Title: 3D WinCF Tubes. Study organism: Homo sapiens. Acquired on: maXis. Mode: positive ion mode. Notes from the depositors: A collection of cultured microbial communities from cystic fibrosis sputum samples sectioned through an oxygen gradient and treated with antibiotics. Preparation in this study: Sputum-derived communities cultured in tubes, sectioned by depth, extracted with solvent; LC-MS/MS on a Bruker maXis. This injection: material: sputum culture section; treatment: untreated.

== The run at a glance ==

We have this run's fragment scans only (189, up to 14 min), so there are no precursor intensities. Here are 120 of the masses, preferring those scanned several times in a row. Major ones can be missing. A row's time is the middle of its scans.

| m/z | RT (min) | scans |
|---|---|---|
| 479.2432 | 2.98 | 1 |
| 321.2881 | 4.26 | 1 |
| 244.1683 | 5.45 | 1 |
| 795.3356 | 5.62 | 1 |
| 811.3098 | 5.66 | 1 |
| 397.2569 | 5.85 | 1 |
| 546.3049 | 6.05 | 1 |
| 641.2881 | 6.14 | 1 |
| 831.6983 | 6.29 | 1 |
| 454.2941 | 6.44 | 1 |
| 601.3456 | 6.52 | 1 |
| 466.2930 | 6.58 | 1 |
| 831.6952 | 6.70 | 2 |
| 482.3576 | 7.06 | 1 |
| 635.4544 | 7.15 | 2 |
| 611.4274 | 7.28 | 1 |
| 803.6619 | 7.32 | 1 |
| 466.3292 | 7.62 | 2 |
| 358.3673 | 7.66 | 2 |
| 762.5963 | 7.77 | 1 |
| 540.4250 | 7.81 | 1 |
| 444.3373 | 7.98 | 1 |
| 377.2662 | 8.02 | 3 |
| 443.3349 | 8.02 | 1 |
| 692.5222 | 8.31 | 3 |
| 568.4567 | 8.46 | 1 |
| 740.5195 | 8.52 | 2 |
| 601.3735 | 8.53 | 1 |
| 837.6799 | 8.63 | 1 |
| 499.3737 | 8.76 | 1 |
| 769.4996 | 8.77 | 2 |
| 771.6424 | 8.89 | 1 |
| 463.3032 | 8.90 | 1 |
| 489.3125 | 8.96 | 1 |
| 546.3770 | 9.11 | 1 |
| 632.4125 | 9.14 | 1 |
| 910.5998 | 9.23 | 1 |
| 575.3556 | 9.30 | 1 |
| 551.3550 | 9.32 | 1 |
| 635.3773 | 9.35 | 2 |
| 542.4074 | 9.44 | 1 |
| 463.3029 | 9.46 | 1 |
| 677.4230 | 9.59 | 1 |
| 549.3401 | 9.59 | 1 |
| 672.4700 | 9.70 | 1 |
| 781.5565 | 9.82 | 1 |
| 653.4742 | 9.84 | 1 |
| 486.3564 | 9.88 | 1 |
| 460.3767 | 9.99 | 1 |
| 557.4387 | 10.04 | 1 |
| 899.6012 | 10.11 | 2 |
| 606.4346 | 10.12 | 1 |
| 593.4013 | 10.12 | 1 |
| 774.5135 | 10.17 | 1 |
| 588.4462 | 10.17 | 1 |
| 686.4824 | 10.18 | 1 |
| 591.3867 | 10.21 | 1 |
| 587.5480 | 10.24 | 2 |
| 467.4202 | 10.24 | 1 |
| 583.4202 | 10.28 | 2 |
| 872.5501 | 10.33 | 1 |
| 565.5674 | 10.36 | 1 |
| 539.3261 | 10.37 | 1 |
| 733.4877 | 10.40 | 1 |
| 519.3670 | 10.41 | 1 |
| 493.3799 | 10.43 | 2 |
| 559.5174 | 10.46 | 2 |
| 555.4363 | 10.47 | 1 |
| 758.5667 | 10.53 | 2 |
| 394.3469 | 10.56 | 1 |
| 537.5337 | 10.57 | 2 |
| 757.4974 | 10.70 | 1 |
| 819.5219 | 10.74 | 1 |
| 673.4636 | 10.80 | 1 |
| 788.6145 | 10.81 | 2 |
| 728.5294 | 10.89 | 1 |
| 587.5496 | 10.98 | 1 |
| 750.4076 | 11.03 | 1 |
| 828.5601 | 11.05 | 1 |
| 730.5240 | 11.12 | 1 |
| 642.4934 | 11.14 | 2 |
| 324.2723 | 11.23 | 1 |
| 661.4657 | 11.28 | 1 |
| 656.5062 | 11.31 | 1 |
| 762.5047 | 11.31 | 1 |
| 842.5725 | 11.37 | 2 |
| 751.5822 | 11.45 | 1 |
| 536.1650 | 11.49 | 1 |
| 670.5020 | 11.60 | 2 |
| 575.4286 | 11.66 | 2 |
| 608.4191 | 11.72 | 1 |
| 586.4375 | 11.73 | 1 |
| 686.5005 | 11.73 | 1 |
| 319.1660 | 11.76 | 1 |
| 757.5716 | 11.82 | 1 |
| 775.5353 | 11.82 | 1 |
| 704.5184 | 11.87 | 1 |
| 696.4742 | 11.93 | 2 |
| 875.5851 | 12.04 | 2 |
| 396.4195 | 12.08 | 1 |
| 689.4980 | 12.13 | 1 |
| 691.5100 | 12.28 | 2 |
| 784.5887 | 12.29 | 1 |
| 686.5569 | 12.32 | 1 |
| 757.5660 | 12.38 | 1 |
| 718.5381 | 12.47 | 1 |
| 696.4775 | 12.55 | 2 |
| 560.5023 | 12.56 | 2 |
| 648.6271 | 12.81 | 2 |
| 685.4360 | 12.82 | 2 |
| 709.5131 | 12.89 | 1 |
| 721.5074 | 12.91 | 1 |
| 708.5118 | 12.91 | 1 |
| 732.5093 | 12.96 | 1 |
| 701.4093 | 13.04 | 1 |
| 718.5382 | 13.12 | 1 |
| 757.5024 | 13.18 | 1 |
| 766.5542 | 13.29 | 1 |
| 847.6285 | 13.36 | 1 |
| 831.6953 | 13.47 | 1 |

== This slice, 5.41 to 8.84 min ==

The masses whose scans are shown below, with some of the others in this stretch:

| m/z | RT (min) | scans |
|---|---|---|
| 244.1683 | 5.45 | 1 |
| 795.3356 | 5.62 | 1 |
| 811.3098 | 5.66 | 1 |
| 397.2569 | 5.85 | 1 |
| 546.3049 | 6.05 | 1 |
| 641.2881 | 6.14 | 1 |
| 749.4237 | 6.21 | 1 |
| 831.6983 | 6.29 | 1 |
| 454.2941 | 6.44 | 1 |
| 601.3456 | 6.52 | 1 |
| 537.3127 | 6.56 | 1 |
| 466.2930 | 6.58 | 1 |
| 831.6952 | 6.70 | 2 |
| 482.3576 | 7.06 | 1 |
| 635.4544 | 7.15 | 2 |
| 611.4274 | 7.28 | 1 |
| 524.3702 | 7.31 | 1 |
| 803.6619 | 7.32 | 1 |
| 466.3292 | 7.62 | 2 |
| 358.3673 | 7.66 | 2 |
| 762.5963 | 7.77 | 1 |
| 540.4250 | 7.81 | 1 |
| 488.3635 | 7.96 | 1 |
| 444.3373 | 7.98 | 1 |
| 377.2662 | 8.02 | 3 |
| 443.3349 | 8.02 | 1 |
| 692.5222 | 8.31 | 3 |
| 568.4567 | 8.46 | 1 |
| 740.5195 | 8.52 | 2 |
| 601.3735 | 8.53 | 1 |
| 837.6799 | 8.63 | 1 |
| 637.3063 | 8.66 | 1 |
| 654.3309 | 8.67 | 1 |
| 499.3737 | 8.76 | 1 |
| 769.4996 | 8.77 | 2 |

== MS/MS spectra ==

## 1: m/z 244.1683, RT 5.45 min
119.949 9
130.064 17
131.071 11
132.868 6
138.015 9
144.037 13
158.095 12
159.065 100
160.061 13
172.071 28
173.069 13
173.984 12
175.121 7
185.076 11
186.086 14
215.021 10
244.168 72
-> Ion formula probably C16H22NO+. Much of the strong signal is not assigned to this ion.

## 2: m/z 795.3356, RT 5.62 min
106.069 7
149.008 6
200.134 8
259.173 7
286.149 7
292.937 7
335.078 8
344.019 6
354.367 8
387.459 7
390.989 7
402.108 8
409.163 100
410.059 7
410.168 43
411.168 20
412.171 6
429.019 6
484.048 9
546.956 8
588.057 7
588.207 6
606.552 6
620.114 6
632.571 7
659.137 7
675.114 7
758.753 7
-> Ion formula probably C44H52NaO12+. This ion alone may not settle the call. Confidence 0.71.
Peaks:
  149.008 C4H5O6+
  335.078 C16H15O8+

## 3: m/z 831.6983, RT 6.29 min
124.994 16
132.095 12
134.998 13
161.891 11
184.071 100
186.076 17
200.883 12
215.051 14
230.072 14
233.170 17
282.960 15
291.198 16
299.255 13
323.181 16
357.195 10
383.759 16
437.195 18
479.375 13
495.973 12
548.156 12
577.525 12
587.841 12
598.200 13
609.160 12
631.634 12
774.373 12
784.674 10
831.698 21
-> Ion formula probably C47H96N2O7P+. This scan alone may not settle the call.

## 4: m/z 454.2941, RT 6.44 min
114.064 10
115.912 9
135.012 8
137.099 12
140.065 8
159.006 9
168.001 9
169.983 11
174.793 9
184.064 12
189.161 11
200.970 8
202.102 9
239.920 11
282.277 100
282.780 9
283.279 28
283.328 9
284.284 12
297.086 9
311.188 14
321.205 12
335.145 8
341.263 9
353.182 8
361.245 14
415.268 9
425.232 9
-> [M+H]+ of C21H44NO7P; a weak lead is GPNAE 16:0, CCCCCCCCCCCCCCCC(=O)NCCOP(=O)(O)OCC(O)CO or something close to it. Confidence 0.54. Class: Glycerophospholipids.
Peaks:
  282.277 C18H36NO+
  321.205 C19H29O4+

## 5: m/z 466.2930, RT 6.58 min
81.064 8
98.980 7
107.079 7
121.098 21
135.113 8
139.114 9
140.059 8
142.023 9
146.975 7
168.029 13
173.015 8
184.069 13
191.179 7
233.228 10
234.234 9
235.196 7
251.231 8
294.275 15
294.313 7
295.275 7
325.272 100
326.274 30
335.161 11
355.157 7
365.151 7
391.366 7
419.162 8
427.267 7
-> Ion formula C22H45NO7P+; adduct and structure open. Confidence 0.98. Class: Glycerophospholipids.
Peaks:
  168.029 C7H6NO4+
  191.179 C14H23+
  233.228 C17H29+
  294.313 C20H40N+
  325.272 C20H37O3+
  335.161 C15H28O6P+

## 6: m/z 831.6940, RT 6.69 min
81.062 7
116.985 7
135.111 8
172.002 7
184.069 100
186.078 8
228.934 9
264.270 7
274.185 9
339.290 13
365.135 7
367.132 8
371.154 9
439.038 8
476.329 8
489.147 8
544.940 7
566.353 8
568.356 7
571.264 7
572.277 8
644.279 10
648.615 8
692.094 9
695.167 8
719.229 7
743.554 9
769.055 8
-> Ion formula probably C47H96N2O7P+.

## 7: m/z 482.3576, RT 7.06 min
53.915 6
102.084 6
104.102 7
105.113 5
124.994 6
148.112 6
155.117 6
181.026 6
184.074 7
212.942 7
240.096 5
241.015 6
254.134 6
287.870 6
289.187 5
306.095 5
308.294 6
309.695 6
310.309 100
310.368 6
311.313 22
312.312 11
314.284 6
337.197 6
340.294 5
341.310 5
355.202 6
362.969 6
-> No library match. Formula: undetermined. Fragments with one fitting formula: 148.112 C10H14N+, 105.113 C3H13N4+.

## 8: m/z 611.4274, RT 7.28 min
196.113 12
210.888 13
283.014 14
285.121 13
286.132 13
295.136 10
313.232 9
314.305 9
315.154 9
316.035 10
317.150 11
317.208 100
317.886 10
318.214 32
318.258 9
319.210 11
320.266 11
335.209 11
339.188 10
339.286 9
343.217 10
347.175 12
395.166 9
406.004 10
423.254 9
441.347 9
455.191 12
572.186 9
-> Ion formula probably C36H60NaO6+. This scan alone may not settle the call. Confidence 0.77.
Peaks:
  313.232 C16H34NaO4+
  315.154 C17H24NaO4+
  319.210 C16H31O6+
  441.347 C33H45+

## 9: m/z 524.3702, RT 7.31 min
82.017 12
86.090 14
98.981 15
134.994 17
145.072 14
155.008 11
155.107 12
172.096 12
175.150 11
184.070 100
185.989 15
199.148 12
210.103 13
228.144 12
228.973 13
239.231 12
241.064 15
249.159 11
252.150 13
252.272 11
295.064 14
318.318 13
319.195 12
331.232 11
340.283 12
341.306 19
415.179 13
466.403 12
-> Ion formula probably C26H55NO7P+.

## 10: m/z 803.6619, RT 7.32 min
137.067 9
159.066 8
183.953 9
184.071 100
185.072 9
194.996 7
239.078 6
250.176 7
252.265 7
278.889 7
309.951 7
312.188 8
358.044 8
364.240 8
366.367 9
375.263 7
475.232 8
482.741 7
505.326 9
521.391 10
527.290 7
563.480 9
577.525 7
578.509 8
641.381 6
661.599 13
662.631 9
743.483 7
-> Ion formula probably C45H92N2O7P+.

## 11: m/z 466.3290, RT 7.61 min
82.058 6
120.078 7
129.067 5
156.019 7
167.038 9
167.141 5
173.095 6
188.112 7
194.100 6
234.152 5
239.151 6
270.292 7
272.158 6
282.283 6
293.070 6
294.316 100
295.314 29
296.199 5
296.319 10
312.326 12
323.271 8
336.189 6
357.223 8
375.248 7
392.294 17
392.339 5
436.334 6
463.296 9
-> Ion formula C23H49NO6P+; adduct and structure open. Confidence 0.96. Class: Glycerophospholipids.
Peaks:
  167.141 C11H19O+
  173.095 C12H13O+
  294.316 C20H40N+
  296.199 C13H31NO4P+
  312.326 C20H42NO+
  323.271 C17H40O3P+
  392.294 C20H43NO4P+ loss of C3H6O2

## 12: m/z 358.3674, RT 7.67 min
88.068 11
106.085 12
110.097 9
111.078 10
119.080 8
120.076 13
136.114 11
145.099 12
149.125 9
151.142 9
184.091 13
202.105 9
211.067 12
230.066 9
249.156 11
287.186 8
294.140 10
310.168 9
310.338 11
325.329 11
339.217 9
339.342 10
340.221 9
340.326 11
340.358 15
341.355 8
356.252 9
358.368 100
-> Ion formula probably C22H48NO2+. Much of the strong signal is not assigned to this ion.

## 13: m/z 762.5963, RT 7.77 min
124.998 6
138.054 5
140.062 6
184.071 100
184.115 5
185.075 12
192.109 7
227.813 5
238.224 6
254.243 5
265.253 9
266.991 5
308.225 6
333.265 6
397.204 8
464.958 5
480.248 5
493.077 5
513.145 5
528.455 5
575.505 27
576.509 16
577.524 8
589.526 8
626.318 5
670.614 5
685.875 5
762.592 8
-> Fragments are those of a phosphatidylcholine. Mass fits PC 34:0, C42H84NO8P, as [M+H]+. Sum composition; the individual chains are not resolved.
Peaks:
  124.998 C2H6O4P+
  138.054 C7H8NO2+
  184.071 C5H15NO4P+
  265.253 C18H33O+
  528.455 C31H63NO3P+
  576.509 C33H71NO4P+
  762.592 precursor

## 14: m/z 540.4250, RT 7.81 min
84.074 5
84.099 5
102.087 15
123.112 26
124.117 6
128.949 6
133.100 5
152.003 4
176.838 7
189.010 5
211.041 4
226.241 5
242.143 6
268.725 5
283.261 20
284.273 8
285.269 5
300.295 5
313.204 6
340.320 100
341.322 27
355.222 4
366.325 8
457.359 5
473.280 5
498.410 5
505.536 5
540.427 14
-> Ion formula probably C31H58NO6+. Confidence 0.88.
Peaks:
  133.100 C10H13+
  283.261 C18H35O2+
  340.320 C21H42NO2+
  498.410 C29H56NO5+ loss of C2H2O
  540.427 precursor

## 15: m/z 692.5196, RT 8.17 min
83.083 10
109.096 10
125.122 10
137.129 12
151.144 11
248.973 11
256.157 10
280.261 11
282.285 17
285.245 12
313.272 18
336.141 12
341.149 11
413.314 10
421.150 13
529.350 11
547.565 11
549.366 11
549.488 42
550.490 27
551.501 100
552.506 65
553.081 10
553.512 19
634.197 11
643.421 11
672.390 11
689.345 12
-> Ion formula C37H75NO8P+; adduct and structure open. Confidence 0.97. Class: Glycerophospholipids.
Peaks:
  280.261 C18H34NO+
  313.272 C19H37O3+
  341.149 C17H26O5P+
  413.314 C24H46O3P+
  549.488 C35H65O4+
  550.490 C31H69NO4P+
  551.501 C35H67O4+

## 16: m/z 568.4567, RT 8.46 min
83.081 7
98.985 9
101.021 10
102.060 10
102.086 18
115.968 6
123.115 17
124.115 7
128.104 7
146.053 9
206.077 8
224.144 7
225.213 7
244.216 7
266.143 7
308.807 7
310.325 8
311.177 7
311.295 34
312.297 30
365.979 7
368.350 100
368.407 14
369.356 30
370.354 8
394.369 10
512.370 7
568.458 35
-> Ion formula probably C33H62NO6+. This scan alone may not settle the call. Confidence 0.80.
Peaks:
  224.144 C16H18N+
  311.295 C20H39O2+
  368.350 C23H46NO2+
  394.369 C25H48NO2+
  568.458 precursor

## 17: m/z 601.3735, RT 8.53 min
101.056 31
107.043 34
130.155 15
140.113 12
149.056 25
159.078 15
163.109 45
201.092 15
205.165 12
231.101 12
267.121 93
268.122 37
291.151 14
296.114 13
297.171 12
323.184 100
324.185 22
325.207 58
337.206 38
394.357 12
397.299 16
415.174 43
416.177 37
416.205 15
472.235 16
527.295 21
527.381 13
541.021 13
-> Ion formula probably C35H53O8+. This scan alone may not settle the call. Much of the strong signal is not assigned to this ion.

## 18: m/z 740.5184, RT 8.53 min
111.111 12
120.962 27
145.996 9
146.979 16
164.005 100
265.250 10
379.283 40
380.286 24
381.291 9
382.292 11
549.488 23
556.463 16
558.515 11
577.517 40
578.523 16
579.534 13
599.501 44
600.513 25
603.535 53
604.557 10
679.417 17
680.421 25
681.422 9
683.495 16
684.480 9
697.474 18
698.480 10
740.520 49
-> Ion formula probably C39H76NNaO8P+. Confidence 0.74. Class: Glycerophospholipids.
Peaks:
  145.996 C2H6NNaO3P+
  549.488 C35H65O4+
  599.501 C37H68NaO4+
  697.474 C37H71NaO8P+ loss of C2H5N
  740.520 precursor

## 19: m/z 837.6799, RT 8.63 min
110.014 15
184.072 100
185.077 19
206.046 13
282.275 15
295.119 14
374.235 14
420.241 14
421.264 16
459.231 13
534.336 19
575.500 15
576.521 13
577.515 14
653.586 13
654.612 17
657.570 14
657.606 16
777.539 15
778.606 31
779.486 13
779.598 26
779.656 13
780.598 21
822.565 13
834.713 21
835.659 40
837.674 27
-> Tentatively the lipid SM 44:4;O2 (C49H93N2O6P, [M+H]+). This scan alone may not settle the call. Confidence 0.64.
Peaks:
  184.072 C5H15NO4P+
  778.606 C46H85NO6P+ loss of C3H9N
  779.598 C45H84N2O6P+ loss of C4H10
  837.674 precursor

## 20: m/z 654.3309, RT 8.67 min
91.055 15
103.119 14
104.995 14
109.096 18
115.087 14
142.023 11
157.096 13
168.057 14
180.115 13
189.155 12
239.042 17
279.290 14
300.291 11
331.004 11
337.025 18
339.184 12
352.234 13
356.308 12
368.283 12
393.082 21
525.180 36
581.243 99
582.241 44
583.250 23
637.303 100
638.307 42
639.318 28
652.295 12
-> Ion formula probably C33H54NO8P2+. The call may need more than this one scan. Confidence 0.69.
Peaks:
  91.055 C7H7+
  300.291 C18H38NO2+
  393.082 C15H23O8P2+
  525.180 C25H35O8P2+
  581.243 C29H43O8P2+ loss of C4H11N
  582.241 C28H42NO8P2+ loss of C5H12
  637.303 C33H51O8P2+ loss of NH3

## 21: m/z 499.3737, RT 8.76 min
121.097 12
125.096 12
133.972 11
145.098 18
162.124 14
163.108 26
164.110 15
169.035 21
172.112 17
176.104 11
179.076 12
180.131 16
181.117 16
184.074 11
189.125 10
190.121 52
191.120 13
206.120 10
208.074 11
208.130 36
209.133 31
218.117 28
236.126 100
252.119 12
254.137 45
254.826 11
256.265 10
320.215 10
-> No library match. Formula: undetermined. Fragments with one fitting formula: 172.112 C12H14N+.

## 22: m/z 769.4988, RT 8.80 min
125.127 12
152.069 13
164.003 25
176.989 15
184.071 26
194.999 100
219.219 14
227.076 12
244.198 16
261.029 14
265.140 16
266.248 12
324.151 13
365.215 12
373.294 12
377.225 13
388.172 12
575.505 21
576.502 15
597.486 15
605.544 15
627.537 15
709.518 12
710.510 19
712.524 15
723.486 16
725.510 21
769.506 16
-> Ion C40H75NaO10P+, likely [M+Na]+ of C40H75O10P; structure open. Confidence 0.74. Class: Glycerophospholipids.
Peaks:
  265.140 C13H22NaO4+
  373.294 C21H41O5+
  575.505 C37H67O4+
  723.486 C39H73NaO8P+ loss of CH2O2
  725.510 C39H75NaO8P+ loss of CO2

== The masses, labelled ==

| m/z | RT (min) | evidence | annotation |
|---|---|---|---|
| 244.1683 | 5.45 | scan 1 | tentatively C16H22NO+ (the spectrum may be mixed) |
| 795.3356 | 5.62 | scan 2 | tentatively C44H52NaO12+ |
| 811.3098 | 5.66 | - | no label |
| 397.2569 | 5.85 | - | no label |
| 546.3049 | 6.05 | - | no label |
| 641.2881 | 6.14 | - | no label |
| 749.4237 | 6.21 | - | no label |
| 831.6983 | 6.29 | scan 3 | tentatively C47H96N2O7P+ |
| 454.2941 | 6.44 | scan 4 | tentatively GPNAE 16:0 or an isomer, C21H44NO7P [M+H]+ |
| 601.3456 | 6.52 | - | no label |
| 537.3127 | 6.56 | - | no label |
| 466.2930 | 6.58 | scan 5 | C22H45NO7P+ |
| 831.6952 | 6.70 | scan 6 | tentatively C47H96N2O7P+ |
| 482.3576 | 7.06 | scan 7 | no label |
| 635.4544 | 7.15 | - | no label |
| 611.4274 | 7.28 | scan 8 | tentatively C36H60NaO6+ |
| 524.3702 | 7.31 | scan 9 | tentatively C26H55NO7P+ |
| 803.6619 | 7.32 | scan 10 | tentatively C45H92N2O7P+ |
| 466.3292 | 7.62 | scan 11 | C23H49NO6P+ |
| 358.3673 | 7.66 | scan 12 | tentatively C22H48NO2+ (the spectrum may be mixed) |
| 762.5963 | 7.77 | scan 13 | PC 34:0, C42H84NO8P [M+H]+ |
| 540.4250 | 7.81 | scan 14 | tentatively C31H58NO6+ |
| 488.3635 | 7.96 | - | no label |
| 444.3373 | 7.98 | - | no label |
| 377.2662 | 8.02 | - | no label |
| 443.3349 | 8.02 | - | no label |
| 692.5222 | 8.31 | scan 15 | C37H75NO8P+ |
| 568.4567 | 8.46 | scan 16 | tentatively C33H62NO6+ |
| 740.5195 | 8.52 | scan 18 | tentatively C39H76NNaO8P+ |
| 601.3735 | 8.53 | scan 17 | tentatively C35H53O8+ (the spectrum may be mixed) |
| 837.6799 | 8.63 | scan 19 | tentatively SM 44:4;O2, C49H93N2O6P [M+H]+ |
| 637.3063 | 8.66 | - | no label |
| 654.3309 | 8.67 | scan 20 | tentatively C33H54NO8P2+ |
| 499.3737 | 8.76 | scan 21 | no label |
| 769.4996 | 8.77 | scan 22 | probably C40H75O10P [M+Na]+ |